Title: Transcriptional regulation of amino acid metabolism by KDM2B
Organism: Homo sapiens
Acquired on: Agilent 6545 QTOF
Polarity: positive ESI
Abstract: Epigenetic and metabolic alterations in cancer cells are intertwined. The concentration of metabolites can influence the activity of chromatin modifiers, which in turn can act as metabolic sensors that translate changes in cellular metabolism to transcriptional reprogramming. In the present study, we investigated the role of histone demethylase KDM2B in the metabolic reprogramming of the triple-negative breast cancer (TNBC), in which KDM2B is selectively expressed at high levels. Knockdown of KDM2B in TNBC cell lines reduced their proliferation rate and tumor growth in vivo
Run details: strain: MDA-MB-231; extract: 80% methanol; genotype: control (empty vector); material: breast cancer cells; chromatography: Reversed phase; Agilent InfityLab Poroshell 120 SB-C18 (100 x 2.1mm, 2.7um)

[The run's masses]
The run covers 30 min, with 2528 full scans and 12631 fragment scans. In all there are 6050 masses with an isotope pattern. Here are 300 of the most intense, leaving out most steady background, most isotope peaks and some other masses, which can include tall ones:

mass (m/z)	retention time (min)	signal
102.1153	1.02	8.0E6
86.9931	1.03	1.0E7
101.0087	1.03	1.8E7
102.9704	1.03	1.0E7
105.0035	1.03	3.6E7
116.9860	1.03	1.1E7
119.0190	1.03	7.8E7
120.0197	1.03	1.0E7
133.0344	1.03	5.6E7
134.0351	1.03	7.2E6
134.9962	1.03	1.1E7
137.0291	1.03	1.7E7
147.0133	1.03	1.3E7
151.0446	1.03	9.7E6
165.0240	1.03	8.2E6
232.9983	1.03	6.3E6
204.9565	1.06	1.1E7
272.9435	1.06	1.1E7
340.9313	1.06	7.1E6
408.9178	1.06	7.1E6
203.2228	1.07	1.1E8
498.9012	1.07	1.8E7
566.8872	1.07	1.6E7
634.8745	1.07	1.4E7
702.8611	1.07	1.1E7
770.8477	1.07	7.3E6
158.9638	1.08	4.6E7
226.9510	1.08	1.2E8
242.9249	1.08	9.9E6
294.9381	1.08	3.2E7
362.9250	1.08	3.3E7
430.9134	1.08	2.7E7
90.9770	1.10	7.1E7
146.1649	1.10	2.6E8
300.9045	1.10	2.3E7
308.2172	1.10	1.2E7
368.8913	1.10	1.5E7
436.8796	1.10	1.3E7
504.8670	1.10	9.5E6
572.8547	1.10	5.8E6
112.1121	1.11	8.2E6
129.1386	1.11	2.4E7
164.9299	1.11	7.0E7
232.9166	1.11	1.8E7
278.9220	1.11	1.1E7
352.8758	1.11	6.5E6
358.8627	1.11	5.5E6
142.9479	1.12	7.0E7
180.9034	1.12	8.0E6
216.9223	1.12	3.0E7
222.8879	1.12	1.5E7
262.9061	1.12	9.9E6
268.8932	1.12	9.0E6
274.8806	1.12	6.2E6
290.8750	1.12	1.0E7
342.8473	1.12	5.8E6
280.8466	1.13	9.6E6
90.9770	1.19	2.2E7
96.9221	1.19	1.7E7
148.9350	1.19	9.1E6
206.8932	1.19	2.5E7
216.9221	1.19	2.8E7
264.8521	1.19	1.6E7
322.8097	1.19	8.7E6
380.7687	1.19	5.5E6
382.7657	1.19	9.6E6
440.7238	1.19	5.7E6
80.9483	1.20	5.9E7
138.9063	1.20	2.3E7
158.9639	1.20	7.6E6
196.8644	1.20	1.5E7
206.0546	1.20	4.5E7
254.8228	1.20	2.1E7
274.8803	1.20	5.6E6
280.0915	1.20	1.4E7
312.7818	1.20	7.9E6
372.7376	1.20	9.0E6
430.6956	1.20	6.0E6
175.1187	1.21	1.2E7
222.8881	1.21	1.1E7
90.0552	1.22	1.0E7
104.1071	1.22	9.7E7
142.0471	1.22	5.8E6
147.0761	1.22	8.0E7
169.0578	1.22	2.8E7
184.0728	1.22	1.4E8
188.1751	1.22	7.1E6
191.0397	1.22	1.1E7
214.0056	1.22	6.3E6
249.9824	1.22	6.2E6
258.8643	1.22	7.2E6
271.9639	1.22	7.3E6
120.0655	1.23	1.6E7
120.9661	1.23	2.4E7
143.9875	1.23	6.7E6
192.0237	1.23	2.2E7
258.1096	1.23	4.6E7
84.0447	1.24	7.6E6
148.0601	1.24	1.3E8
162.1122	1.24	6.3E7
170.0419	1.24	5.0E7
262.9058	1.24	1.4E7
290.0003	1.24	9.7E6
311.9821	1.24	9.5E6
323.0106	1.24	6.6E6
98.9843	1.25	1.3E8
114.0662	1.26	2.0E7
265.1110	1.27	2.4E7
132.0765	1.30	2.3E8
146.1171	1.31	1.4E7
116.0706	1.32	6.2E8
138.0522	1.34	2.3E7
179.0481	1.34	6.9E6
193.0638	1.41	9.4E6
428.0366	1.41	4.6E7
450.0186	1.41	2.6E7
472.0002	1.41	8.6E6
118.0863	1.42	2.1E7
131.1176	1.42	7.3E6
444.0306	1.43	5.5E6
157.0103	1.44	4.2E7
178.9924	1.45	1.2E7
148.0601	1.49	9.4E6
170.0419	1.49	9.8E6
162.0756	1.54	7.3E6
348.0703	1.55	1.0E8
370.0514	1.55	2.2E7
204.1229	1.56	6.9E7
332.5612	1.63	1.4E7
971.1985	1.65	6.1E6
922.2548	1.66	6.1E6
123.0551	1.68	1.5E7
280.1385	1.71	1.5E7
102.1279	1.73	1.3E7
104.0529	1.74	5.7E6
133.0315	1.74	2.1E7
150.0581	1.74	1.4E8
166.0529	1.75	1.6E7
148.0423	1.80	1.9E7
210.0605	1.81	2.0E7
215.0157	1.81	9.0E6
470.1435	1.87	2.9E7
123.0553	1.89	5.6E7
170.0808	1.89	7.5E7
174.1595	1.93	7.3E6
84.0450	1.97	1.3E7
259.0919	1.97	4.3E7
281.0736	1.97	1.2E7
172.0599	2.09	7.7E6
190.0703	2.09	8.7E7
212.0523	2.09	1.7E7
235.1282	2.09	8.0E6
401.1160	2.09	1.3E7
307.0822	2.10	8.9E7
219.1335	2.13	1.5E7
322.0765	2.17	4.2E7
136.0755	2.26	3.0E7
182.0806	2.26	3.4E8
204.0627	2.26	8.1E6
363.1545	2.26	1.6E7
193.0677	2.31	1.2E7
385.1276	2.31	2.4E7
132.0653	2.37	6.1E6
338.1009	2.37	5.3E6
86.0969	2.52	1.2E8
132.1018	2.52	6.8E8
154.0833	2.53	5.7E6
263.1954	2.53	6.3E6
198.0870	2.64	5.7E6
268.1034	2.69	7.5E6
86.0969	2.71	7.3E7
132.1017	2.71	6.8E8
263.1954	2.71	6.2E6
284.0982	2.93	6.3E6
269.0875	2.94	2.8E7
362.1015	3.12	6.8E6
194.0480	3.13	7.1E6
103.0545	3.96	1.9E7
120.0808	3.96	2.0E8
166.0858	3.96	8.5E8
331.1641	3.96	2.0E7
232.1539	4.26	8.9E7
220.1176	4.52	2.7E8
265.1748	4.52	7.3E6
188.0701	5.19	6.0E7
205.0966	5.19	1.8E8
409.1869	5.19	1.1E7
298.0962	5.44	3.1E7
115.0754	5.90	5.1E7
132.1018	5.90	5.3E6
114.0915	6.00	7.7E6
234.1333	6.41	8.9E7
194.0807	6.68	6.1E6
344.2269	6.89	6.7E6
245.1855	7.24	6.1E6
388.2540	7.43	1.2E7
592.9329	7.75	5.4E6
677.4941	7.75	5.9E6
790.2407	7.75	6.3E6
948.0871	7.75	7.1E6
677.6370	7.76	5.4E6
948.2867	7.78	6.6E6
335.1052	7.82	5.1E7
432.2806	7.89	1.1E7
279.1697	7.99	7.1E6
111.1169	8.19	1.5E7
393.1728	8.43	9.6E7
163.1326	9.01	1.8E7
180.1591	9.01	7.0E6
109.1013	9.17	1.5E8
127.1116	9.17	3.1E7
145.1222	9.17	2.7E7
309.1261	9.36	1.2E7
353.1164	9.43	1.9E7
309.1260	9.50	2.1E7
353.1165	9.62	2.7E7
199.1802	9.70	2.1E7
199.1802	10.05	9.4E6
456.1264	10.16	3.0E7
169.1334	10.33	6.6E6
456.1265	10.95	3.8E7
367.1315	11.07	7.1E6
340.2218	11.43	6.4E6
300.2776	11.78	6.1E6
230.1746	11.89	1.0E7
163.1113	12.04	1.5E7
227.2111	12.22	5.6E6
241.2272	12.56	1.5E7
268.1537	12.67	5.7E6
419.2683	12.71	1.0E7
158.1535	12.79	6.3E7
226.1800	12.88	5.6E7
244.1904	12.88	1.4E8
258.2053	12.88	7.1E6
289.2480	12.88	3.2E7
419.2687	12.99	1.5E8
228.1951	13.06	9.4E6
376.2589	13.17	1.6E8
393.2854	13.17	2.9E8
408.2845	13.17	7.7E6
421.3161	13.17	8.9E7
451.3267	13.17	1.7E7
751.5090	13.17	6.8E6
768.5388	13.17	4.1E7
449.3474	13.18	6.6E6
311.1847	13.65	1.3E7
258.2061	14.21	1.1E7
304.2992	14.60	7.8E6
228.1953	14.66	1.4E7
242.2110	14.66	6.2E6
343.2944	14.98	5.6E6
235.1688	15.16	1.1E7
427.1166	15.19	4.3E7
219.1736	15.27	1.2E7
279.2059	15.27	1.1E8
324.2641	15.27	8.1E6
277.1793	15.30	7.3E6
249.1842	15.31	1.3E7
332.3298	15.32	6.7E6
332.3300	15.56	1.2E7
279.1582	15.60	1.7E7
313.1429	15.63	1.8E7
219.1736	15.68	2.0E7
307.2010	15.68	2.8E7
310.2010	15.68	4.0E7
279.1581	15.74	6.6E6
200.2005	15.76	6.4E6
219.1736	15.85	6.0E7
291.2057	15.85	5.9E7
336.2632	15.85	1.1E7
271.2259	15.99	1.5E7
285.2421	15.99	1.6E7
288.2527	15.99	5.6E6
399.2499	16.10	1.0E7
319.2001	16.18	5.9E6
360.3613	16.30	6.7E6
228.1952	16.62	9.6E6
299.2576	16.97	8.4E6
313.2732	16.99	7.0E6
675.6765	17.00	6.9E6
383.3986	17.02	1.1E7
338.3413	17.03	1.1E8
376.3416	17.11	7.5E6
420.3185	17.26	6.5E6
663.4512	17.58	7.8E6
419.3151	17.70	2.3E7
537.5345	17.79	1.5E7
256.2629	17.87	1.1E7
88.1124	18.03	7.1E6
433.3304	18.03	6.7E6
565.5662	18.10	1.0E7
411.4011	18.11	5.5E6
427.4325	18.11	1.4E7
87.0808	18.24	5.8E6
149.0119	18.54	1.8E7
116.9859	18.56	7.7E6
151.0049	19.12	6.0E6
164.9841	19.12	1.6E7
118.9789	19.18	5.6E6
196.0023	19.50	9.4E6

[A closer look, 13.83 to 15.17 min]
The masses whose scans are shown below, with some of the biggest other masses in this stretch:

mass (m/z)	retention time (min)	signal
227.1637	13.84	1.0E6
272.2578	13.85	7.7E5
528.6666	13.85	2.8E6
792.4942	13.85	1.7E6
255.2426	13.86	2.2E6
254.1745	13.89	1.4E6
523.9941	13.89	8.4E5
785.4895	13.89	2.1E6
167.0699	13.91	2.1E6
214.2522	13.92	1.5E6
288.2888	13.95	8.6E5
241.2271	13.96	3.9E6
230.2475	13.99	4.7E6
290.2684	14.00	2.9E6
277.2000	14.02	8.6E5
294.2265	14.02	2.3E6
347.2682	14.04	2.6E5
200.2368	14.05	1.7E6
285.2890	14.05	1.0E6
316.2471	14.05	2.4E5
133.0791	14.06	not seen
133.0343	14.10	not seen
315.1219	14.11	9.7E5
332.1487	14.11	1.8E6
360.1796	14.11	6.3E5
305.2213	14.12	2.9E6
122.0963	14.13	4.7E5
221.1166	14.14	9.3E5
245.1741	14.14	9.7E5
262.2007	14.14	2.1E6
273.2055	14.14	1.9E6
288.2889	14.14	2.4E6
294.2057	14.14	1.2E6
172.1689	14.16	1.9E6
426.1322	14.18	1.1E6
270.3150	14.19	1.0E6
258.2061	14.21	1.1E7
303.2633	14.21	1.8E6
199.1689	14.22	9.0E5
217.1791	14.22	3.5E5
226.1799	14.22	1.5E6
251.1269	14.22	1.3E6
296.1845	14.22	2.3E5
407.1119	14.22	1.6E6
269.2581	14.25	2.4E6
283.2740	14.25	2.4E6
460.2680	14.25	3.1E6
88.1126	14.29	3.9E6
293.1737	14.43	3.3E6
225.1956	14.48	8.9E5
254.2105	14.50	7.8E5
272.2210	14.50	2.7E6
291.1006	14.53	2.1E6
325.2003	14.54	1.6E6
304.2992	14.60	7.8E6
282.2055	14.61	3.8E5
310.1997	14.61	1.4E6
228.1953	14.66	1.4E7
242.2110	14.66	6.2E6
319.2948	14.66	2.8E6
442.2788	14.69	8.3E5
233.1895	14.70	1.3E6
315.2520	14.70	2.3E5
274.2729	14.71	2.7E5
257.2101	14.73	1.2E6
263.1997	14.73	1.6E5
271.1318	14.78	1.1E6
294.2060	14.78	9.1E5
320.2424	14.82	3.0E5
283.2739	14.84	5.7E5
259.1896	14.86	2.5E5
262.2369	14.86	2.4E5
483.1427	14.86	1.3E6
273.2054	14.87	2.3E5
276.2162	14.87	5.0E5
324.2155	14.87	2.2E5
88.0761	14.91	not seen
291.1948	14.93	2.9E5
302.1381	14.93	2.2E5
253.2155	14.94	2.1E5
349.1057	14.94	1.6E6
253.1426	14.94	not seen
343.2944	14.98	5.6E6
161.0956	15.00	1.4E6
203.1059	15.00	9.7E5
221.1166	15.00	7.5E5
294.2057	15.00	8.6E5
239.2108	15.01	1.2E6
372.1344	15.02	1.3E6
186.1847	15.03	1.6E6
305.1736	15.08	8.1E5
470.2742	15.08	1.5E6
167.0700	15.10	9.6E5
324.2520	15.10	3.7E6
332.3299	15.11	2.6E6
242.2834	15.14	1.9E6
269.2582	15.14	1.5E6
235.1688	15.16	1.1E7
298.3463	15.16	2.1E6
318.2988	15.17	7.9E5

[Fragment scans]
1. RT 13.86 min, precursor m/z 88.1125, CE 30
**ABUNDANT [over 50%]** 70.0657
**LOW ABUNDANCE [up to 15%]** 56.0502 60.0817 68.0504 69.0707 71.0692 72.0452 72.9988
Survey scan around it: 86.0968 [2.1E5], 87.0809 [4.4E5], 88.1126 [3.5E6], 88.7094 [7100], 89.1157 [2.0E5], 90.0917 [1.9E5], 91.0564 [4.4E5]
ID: Unknown.

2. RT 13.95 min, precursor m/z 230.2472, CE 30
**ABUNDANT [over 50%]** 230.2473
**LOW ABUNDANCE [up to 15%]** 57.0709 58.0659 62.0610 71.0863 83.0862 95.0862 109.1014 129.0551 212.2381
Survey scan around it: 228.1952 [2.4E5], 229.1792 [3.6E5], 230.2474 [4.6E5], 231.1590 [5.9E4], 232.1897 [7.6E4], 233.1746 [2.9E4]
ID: Assigned product ions: 212.2381 C14H30N+, 95.0862 C7H11+, 62.0610 C2H8NO+, 57.0709 C4H9+. Ion formula C14H32NO+; adduct and structure open. Confidence 0.99.

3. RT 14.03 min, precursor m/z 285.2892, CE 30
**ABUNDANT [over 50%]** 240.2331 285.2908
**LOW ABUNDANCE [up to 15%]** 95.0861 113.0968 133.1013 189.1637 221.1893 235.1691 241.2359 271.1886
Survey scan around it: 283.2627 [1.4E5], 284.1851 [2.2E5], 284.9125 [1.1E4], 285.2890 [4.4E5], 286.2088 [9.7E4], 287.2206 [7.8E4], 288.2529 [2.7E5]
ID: Losses from the precursor: C2H7N to 240.2331. Assigned product ions: 240.2331 C15H30NO+, 113.0968 C7H13O+. [M+H]+ of C17H36N2O; probably N-[3-(Dimethylamino)propyl]dodecanamide, CCCCCCCCCCCC(=O)NCCCN(C)C or a near isomer. Confidence 0.71.

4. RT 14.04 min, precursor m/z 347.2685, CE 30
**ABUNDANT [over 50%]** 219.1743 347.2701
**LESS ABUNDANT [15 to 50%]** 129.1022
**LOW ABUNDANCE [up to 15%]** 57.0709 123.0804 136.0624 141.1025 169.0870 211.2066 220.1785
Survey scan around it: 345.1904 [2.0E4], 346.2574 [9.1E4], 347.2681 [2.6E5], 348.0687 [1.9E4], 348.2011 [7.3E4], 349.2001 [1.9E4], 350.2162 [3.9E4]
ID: Peaks explained: 219.1743 C15H23O+, 129.1022 C6H13N2O+. Ion formula probably C21H35N2O2+. Confidence 0.59.

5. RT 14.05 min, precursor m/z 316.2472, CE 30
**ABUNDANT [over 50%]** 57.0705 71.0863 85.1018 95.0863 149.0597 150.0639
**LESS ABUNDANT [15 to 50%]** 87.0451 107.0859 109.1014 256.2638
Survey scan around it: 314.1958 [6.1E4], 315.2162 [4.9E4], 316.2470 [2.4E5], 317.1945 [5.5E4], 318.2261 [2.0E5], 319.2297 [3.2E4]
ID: Ion formula C17H34NO4+; adduct and structure open. Confidence 0.97.

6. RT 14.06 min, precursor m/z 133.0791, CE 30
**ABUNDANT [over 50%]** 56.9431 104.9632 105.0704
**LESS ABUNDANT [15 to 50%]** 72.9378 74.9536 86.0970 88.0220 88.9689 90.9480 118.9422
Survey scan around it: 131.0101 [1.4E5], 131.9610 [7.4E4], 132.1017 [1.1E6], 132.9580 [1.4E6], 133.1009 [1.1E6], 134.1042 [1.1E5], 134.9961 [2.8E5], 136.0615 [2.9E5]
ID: Losses from the precursor: C2H7N to 88.0220. Peaks explained: 88.0220 C3H6NS+, 86.0970 C5H12N+. Ion formula probably C5H13N2S+. Some main peaks are unassigned, so the spectrum may be mixed.

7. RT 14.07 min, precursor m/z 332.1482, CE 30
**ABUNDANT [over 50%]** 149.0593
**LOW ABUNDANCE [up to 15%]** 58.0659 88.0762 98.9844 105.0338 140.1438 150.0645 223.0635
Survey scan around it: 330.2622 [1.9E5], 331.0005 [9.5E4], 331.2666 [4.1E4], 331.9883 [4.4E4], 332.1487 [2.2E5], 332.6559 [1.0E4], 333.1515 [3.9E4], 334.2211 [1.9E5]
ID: Ion C18H22NO5+, likely [M+NH4]+ of C18H18O5; structure open. This scan alone may not settle the call. Confidence 0.88.

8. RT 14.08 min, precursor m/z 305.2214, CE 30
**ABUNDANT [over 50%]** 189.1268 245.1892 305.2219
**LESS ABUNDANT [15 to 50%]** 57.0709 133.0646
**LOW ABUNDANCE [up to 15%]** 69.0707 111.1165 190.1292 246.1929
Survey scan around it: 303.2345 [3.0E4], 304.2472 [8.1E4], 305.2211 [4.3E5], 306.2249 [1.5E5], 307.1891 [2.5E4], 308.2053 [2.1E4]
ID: Ion formula probably C18H29N2O2+. This ion alone may not settle the call.

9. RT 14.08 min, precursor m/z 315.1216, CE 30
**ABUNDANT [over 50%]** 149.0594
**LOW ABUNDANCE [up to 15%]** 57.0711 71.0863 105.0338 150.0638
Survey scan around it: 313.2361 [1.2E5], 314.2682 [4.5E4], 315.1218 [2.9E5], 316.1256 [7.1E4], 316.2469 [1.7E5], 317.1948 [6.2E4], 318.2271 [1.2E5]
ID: Comes out with scan 7, and the two masses fit one molecule, C18H18O5, as [M+NH4]+ there and [M+H]+ here. Assigned ions: 149.0594 C9H9O2+, 105.0338 C7H5O+. [M+H]+ of C18H18O5, probably Diethylene glycol dibenzoate, O=C(OCCOCCOC(=O)c1ccccc1)c1ccccc1. Confidence 0.84.
Possible structures for C18H18O5 [M+H]+ (probability):
  Diethylene glycol dibenzoate, O=C(OCCOCCOC(=O)c1ccccc1)c1ccccc1 (0.84)
  other (0.16)

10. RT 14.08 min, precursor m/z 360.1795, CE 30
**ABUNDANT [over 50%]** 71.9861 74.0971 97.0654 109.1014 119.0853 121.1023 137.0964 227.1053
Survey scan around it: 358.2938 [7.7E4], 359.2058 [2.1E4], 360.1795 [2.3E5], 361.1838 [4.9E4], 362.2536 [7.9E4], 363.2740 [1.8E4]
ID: Assigned product ions: 109.1014 C8H13+, 97.0654 C6H9O+. Ion formula probably C20H26NO5+. Confidence 0.74.
Possible structures for C20H25NO5 [M+H]+ (probability):
  O=C(COC(=O)C1CC2CCCC(C1)C2=O)NCCOc1ccccc1 (0.15)
  COc1ccc(NC(=O)C(C)OC(=O)C2CC3CCCC(C2)C3=O)cc1 (0.04)
  CC(=O)c1c(C)[nH]c(C(=O)COC(=O)C2CC3CCCC(C2)C3=O)c1C (0.04)
  COc1ccccc1NC(=O)C(C)OC(=O)C1CC2CCCC(C1)C2=O (0.03)
  other (0.74)

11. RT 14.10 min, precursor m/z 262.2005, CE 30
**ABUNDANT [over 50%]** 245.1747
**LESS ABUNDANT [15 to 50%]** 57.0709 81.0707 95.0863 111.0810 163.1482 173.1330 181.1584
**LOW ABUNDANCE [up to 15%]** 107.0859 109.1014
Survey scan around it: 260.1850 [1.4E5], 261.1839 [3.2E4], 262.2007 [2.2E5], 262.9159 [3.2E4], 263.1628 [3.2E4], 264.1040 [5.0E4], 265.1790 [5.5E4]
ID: Losses from the precursor: NH3 to 245.1747. Peaks explained: 245.1747 C13H25O4+, 181.1584 C12H21O+, 163.1482 C12H19+. Tentatively Brassylic acid, O=C(O)CCCCCCCCCCCC(=O)O or a related isomer (C13H24O4, [M+NH4]+). Confidence 0.64. Likely class: Fatty Acyls.

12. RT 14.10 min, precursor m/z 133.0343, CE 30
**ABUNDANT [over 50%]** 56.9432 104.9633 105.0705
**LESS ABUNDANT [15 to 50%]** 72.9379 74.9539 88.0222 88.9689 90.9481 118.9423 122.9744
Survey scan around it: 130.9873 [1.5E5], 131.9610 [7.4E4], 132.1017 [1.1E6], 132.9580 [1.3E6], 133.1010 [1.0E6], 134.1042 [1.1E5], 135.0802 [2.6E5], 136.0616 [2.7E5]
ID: Likely inorganic or metal-containing ion. This scan alone may not settle the call. Confidence 0.78.

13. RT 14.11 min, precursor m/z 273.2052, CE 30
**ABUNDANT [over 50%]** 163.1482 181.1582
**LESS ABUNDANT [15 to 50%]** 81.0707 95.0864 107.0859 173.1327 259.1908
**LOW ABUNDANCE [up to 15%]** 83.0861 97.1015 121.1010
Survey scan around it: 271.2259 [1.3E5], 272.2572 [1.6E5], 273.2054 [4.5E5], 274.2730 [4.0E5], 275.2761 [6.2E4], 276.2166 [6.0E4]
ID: Assigned ions: 173.1327 C13H17+, 163.1482 C12H19+. Ion C15H29O4+, likely [M+H]+ of C15H28O4; structure open. Confidence 0.98. Likely class: Fatty Acyls.
Possible structures for C15H28O4 [M+H]+ (probability):
  Dimethyl brassylate, COC(=O)CCCCCCCCCCCC(=O)OC (0.15)
  other (0.85)

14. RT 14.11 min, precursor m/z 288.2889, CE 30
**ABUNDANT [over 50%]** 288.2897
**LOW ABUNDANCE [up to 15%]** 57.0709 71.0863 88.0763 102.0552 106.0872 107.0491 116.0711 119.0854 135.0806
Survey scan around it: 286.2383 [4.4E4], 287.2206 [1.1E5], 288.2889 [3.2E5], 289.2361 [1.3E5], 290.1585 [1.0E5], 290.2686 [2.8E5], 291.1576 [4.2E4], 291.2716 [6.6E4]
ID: Fragments: 106.0872 C4H12NO2+, 88.0763 C4H10NO+, 71.0863 C5H11+, 57.0709 C4H9+. Ion formula C17H38NO2+; adduct and structure open.

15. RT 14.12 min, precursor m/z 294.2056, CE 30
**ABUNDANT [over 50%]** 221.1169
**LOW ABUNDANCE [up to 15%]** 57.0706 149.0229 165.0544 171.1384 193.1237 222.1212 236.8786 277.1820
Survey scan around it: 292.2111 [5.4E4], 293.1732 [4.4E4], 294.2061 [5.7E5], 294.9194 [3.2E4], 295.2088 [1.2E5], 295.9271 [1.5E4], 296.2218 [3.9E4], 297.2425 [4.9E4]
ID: Fragments: 193.1237 C12H17O2+, 171.1384 C10H19O2+, 165.0544 C9H9O3+, 57.0706 C4H9+. Ion C17H28NO3+, likely [M+NH4]+ of C17H24O3; structure open.

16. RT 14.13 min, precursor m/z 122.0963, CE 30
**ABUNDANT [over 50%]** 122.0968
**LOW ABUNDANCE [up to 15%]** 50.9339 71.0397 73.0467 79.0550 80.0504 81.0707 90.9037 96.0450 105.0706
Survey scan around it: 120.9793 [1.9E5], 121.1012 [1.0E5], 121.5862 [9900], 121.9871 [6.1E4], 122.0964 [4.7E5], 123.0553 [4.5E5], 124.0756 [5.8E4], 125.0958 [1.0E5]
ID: Losses from the precursor: NH3 to 105.0706, C3H6 to 80.0504. Assigned ions: 105.0706 C8H9+, 81.0707 C6H9+, 80.0504 C5H6N+. Ion formula probably C8H12N+.

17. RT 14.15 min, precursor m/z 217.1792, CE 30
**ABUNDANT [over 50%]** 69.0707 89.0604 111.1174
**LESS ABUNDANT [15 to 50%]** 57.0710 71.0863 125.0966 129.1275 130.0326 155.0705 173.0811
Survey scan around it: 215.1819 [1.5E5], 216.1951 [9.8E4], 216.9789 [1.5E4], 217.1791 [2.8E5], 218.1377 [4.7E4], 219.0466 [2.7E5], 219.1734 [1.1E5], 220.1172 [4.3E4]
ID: Fragment formulas: 129.1275 C8H17O+, 111.1174 C8H15+, 71.0863 C5H11+, 69.0707 C5H9+, 57.0710 C4H9+. Ion C12H25O3+, likely [M+H]+ of C12H24O3; structure open. Confidence 0.98.

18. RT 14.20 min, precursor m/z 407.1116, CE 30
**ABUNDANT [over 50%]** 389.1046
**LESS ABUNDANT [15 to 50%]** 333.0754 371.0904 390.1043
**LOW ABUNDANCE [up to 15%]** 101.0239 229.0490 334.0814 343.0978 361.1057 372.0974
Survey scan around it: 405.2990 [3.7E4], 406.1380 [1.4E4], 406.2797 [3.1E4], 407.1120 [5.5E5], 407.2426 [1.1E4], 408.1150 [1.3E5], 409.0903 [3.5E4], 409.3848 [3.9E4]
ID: Ion C23H19O7+, likely [M+H]+ of C23H18O7; structure open. Confidence 0.95. Likely class: Benzene and substituted derivatives.
Possible structures for C23H18O7 [M+H]+ (probability):
  O=C(O)CCC(=O)c1ccc(Oc2ccc(Oc3ccc(C(=O)O)cc3)cc2)cc1 (in silico) (0.19)
  other (0.81)

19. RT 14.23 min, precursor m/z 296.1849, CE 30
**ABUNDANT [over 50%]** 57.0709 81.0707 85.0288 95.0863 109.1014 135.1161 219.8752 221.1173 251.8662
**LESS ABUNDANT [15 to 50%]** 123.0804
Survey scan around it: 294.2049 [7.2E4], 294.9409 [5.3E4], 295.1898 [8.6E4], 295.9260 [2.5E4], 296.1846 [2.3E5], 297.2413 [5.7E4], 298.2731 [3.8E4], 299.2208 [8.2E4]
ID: Ion formula C16H26NO4+; adduct and structure open. Confidence 0.98.

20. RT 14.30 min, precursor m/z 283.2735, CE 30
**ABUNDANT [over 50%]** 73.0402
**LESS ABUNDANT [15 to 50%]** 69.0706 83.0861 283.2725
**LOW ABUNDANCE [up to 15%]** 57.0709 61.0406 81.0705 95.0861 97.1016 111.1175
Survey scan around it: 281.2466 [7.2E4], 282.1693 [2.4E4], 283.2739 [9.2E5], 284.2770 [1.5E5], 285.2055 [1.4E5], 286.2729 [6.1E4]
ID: Peaks explained: 97.1016 C7H13+, 95.0861 C7H11+, 83.0861 C6H11+, 73.0402 C2H5N2O+, 69.0706 C5H9+, 57.0709 C4H9+. Ion C17H35N2O+, likely [M+H]+ of C17H34N2O; structure open. Confidence 0.80.
Possible structures for C17H34N2O [M+H]+ (probability):
  [(Z)-hexadec-7-enyl]urea, CCCCCCCCC=CCCCCCCNC(N)=O (0.46)
  other (0.54)

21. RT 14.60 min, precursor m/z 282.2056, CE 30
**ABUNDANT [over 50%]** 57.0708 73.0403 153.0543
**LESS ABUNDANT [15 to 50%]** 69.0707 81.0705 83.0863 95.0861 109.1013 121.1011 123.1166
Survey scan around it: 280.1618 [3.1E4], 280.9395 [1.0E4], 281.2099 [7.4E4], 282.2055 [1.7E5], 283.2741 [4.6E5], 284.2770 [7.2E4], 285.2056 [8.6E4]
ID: Assigned product ions: 153.0543 C8H9O3+, 95.0861 C7H11+, 83.0863 C6H11+, 57.0708 C4H9+. Ion C16H28NO3+, likely [M+NH4]+ of C16H24O3; structure open. Confidence 0.92.

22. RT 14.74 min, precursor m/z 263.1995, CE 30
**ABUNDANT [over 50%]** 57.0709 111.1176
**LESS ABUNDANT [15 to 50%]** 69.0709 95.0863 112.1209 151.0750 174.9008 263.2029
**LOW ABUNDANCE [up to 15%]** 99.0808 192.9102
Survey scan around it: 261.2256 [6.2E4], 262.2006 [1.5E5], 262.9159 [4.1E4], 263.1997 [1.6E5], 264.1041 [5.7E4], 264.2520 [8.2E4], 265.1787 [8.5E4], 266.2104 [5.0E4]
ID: Fragment formulas: 151.0750 C9H11O2+, 111.1176 C8H15+, 99.0808 C6H11O+, 95.0863 C7H11+, 69.0709 C5H9+, 57.0709 C4H9+. Ion C17H27O2+, likely [M+H]+ of C17H26O2; structure open. Confidence 0.71.

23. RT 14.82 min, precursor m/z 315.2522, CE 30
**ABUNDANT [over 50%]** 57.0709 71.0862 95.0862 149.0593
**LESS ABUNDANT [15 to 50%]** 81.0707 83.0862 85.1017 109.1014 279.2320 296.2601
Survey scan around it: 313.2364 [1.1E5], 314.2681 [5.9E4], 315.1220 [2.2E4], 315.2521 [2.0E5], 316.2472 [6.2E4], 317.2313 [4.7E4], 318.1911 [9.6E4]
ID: Losses from the precursor: 2 H2O to 279.2320. Fragments: 95.0862 C7H11+, 71.0862 C5H11+. Ion C18H35O4+, likely [M+H]+ of C18H34O4; structure open. Confidence 0.84.

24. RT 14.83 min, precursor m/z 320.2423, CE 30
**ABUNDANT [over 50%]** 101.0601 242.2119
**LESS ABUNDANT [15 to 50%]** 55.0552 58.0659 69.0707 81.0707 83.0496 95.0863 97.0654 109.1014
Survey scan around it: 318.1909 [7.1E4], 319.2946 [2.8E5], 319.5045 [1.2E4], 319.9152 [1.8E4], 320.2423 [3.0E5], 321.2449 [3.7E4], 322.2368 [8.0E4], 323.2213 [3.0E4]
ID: Peaks explained: 242.2119 C14H28NO2+, 101.0601 C5H9O2+, 95.0863 C7H11+, 69.0707 C5H9+. Ion formula probably C16H34NO5+. Confidence 0.87.

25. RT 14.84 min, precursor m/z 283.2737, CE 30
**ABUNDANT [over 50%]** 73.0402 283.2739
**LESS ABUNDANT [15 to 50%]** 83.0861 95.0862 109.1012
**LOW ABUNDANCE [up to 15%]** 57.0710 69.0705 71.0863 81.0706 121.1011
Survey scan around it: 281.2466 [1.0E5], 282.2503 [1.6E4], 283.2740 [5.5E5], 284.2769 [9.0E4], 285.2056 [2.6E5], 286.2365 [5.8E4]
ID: Fragments: 95.0862 C7H11+, 73.0402 C2H5N2O+. Ion C17H35N2O+, likely [M+H]+ of C17H34N2O; structure open. Confidence 0.81.
Possible structures for C17H34N2O [M+H]+ (probability):
  [(Z)-hexadec-7-enyl]urea, CCCCCCCCC=CCCCCCCNC(N)=O (0.46)
  other (0.54)

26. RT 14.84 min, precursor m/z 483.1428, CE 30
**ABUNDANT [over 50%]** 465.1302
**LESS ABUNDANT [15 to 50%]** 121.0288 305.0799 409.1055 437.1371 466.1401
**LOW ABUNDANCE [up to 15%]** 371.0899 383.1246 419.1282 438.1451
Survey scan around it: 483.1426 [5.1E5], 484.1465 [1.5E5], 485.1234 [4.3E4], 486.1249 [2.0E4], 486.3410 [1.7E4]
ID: Ion C29H23O7+, likely [M+H]+ of C29H22O7; structure open.

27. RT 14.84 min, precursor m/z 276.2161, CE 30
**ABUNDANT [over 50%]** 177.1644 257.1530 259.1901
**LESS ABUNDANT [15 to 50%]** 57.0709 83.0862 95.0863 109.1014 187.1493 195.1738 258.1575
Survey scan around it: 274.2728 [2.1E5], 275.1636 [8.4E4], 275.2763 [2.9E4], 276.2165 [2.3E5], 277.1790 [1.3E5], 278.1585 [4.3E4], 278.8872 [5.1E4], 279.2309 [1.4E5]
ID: Losses from the precursor: NH3 to 259.1901. Peaks explained: 187.1493 C14H19+, 177.1644 C13H21+, 109.1014 C8H13+, 95.0863 C7H11+, 83.0862 C6H11+, 57.0709 C4H9+. Ion C14H30NO4+, likely [M+NH4]+ of C14H26O4; structure open. Confidence 0.98.
Possible structures for C14H26O4 [M+NH4]+ (probability):
  Tetradecanedioic acid, O=C(O)CCCCCCCCCCCCC(=O)O (0.28)
  other (0.72)

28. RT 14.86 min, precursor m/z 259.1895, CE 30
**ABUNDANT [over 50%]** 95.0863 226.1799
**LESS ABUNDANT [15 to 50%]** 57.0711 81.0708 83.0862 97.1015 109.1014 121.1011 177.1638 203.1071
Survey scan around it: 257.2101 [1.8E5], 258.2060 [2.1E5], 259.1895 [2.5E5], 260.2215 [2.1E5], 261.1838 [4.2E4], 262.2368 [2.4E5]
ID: Fragments: 177.1638 C13H21+, 121.1011 C9H13+, 109.1014 C8H13+, 95.0863 C7H11+, 83.0862 C6H11+, 81.0708 C6H9+. Ion C14H27O4+, likely [M+H]+ of C14H26O4; structure open. Confidence 0.92.

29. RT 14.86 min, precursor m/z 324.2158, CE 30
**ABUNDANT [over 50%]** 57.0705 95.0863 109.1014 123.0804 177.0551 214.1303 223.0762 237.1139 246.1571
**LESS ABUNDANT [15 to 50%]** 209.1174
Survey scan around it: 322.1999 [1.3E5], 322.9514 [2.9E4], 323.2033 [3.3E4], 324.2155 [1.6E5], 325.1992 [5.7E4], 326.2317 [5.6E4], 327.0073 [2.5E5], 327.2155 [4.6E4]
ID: Fragments: 237.1139 C13H17O4+, 109.1014 C8H13+, 95.0863 C7H11+, 57.0705 C4H9+. Ion formula C18H30NO4+; adduct and structure open. Confidence 0.99.

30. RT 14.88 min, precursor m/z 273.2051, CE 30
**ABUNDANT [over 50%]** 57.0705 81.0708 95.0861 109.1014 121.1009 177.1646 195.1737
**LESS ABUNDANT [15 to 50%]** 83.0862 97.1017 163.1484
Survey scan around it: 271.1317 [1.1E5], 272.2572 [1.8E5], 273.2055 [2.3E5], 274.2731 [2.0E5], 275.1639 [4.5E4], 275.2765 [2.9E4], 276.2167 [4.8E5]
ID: Fragment formulas: 177.1646 C13H21+, 121.1009 C9H13+, 109.1014 C8H13+, 95.0861 C7H11+, 81.0708 C6H9+, 57.0705 C4H9+. Tentatively 14-methoxy-14-oxotetradecanoic acid, COC(=O)CCCCCCCCCCCCC(=O)O or a related isomer (C15H28O4, [M+H]+). Confidence 0.51. Likely class: Fatty Acyls.
Possible structures for C15H28O4 [M+H]+ (probability):
  14-methoxy-14-oxotetradecanoic acid, COC(=O)CCCCCCCCCCCCC(=O)O (0.43)
  Pentadecanedioic acid, O=C(O)CCCCCCCCCCCCCC(=O)O (0.06)
  other (0.51)

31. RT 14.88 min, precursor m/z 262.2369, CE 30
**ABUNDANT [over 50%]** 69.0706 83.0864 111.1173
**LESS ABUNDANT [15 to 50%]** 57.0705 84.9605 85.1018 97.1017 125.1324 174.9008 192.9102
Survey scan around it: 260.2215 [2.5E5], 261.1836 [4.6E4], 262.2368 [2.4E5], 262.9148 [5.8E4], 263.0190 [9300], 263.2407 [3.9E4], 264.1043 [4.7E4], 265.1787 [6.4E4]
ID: Fragment formulas: 125.1324 C9H17+, 111.1173 C8H15+, 97.1017 C7H13+, 83.0864 C6H11+, 69.0706 C5H9+, 57.0705 C4H9+. Ion C14H32NO3+, likely [M+NH4]+ of C14H28O3; structure open. Confidence 0.97.

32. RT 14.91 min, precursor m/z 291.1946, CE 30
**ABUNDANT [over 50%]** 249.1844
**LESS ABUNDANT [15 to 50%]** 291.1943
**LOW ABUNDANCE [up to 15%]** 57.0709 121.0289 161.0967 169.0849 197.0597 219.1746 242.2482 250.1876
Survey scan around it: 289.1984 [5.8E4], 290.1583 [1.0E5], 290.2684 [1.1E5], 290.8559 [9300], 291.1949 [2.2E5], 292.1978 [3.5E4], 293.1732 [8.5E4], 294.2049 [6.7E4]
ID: Ion formula probably C18H27O3+. The call may need more than this one scan.

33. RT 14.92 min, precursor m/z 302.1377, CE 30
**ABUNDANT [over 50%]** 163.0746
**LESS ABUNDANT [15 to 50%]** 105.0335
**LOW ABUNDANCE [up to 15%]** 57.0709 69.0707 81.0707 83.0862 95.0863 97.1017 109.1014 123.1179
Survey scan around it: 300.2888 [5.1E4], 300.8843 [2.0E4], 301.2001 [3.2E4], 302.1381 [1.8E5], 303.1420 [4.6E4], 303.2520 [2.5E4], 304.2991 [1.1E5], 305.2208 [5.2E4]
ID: Peaks explained: 109.1014 C8H13+, 105.0335 C7H5O+, 97.1017 C7H13+, 95.0863 C7H11+. Ion formula C17H20NO4+; adduct and structure open.

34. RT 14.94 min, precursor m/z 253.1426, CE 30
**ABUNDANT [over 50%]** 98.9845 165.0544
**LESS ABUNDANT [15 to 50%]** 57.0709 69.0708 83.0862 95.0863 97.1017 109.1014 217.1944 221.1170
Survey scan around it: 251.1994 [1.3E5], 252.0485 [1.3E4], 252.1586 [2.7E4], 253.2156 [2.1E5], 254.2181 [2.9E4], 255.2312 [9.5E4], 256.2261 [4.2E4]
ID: Peaks explained: 221.1170 C13H17O3+, 165.0544 C9H9O3+, 69.0708 C5H9+, 57.0709 C4H9+. Ion C14H21O4+, likely [M+H]+ of C14H20O4; structure open. Confidence 0.94.

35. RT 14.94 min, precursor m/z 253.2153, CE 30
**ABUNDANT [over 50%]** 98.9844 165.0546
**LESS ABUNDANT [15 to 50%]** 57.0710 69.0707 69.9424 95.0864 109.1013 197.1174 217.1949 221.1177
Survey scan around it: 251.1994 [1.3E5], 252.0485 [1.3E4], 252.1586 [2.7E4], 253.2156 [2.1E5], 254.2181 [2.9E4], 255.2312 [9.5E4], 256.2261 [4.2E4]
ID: Losses from the precursor: 2 H2O to 217.1949. Fragment formulas: 217.1949 C16H25+, 109.1013 C8H13+, 95.0864 C7H11+, 69.0707 C5H9+, 57.0710 C4H9+. Ion formula probably C16H29O2+. Confidence 0.86.

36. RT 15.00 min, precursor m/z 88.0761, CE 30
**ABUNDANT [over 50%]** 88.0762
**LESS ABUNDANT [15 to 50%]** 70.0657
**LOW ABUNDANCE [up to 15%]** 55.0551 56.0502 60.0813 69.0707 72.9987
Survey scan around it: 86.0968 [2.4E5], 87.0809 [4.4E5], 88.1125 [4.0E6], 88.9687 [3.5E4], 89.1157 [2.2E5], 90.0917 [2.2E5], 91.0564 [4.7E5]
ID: Losses from the precursor: H2O to 70.0657. Fragments: 70.0657 C4H8N+, 60.0813 C3H10N+, 56.0502 C3H6N+. Ion formula C4H10NO+; adduct and structure open. Confidence 0.92.
Possible structures (probability):
  Diethanolamine, OCCNCCO as [M+H-H2O]+ (0.28)
  1,2-dimethylaziridin-2-ol, CN1CC1(C)O as [M+H]+ (0.05)
  2-(1-Aziridinyl)ethanol, OCCN1CC1 as [M+H]+ (0.04)
  other (0.63)

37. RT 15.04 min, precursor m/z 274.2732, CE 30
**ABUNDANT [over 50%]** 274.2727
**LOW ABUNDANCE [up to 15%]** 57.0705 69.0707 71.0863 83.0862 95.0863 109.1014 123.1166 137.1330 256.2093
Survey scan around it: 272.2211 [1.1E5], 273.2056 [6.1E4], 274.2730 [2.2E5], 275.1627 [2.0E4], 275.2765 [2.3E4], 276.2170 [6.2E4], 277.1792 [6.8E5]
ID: Fragments with one fitting formula: 71.0863 C5H11+, 69.0707 C5H9+, 57.0705 C4H9+.

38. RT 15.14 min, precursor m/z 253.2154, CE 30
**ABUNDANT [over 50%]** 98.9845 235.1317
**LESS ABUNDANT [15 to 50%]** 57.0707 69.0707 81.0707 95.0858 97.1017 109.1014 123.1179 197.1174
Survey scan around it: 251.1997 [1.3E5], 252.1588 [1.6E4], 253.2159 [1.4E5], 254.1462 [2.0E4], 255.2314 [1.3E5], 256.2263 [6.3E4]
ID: Peaks explained: 95.0858 C7H11+, 69.0707 C5H9+, 57.0707 C4H9+. Ion formula C16H29O2+; adduct and structure open. Confidence 1.00.

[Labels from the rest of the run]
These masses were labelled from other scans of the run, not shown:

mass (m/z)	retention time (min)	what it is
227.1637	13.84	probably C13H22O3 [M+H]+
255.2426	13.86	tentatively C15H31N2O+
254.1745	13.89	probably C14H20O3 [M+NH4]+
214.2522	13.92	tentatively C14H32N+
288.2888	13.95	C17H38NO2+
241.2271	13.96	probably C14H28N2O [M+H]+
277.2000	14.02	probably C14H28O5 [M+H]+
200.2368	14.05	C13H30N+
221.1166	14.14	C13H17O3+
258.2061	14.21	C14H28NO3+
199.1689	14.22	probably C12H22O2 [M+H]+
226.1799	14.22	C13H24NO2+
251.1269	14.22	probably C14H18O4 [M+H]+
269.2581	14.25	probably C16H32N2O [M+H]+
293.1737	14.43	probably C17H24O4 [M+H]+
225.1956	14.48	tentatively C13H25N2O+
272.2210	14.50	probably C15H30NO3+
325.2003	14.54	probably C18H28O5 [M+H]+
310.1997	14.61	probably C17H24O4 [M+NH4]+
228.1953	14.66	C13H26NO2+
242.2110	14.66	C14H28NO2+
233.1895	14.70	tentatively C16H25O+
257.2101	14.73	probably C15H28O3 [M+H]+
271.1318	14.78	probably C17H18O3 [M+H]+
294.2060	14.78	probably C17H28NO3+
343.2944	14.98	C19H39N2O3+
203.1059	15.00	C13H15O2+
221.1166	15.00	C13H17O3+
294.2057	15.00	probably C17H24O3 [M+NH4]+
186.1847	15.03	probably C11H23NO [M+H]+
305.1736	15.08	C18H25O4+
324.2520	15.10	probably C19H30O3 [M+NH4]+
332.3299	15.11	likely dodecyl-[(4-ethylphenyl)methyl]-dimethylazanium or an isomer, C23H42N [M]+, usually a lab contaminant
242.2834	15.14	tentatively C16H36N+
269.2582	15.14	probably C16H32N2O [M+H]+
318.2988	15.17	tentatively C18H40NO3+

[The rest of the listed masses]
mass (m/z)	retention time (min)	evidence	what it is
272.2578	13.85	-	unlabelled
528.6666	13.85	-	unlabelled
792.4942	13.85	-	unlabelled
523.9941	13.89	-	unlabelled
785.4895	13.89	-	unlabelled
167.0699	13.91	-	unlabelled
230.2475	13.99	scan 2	C14H32NO+
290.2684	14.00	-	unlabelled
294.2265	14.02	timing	probably [M+NH4]+ of the molecule that gives 277.2000 (C14H28O5)
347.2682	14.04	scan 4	tentatively C21H35N2O2+
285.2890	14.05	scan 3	likely N-[3-(Dimethylamino)propyl]dodecanamide or an isomer, C17H36N2O [M+H]+, usually a lab contaminant
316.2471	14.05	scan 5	C17H34NO4+
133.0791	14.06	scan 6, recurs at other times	tentatively C5H13N2S+ (the spectrum may be mixed) (not in the survey scan, so doubtful) (perhaps background, or a peak's tail)
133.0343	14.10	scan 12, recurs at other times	probably an inorganic or metal-containing ion (not in the survey scan, so doubtful) (perhaps background, or a peak's tail)
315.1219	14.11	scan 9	likely Diethylene glycol dibenzoate, C18H18O5 [M+H]+, usually a lab contaminant
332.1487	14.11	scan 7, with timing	probably [M+NH4]+ of the molecule that gives 315.1219 (likely Diethylene glycol dibenzoate), usually a lab contaminant
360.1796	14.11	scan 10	tentatively C20H26NO5+
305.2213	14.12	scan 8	tentatively C18H29N2O2+
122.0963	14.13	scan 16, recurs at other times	tentatively C8H12N+ (perhaps background, or a peak's tail)
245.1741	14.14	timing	probably [M+H]+ of the molecule that gives 262.2007 (tentatively Brassylic acid or an isomer), usually a lab contaminant
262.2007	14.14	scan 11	tentatively Brassylic acid or an isomer, C13H24O4 [M+NH4]+, usually a lab contaminant
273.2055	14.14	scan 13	probably C15H28O4 [M+H]+
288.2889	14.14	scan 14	probably C17H38NO2+
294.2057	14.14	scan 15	probably C17H24O3 [M+NH4]+
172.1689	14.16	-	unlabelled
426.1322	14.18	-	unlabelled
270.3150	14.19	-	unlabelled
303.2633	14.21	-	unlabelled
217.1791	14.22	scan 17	probably C12H24O3 [M+H]+
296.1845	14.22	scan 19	C16H26NO4+
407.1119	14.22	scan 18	probably C23H18O7 [M+H]+
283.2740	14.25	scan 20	probably C17H34N2O [M+H]+
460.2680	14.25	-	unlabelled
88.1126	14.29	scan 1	unlabelled
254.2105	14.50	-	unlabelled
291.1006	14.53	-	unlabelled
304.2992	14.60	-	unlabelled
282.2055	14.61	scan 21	probably C16H24O3 [M+NH4]+
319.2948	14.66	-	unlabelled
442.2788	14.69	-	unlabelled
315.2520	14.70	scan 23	probably C18H34O4 [M+H]+
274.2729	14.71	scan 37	unlabelled
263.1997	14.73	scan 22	probably C17H26O2 [M+H]+
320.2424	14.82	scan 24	tentatively C16H34NO5+
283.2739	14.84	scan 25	probably C17H34N2O [M+H]+
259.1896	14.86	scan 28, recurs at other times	probably C14H26O4 [M+H]+ (perhaps background, or a peak's tail)
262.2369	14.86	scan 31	probably C14H28O3 [M+NH4]+
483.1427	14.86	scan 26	probably C29H22O7 [M+H]+
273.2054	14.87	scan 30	tentatively 14-methoxy-14-oxotetradecanoic acid or an isomer, C15H28O4 [M+H]+
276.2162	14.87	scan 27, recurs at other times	probably C14H26O4 [M+NH4]+ (perhaps background, or a peak's tail)
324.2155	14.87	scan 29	C18H30NO4+
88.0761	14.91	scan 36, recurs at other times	C4H10NO+ (not in the survey scan, so doubtful) (perhaps background, or a peak's tail)
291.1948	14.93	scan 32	tentatively C18H27O3+
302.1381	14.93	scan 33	probably C17H20NO4+
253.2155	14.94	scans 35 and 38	tentatively C16H29O2+
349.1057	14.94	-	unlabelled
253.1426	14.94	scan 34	probably C14H20O4 [M+H]+ (not in the survey scan, so doubtful)
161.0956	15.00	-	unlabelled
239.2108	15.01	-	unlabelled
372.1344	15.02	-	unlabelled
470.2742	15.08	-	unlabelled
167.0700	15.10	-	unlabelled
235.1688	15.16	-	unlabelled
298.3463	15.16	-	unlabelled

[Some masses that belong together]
- At 14.02 min, 2 masses probably come from one molecule, C14H28O5: 277.2000 [M+H]+ and 294.2265 [M+NH4]+.
- At 14.11 min, 2 masses probably come from one molecule, likely Diethylene glycol dibenzoate (C18H18O5), usually a lab contaminant: 315.1219 [M+H]+ and 332.1487 [M+NH4]+.
- At 14.14 min, 2 masses probably come from one molecule, tentatively Brassylic acid or an isomer (C13H24O4), usually a lab contaminant: 262.2007 [M+NH4]+ and 245.1741 [M+H]+.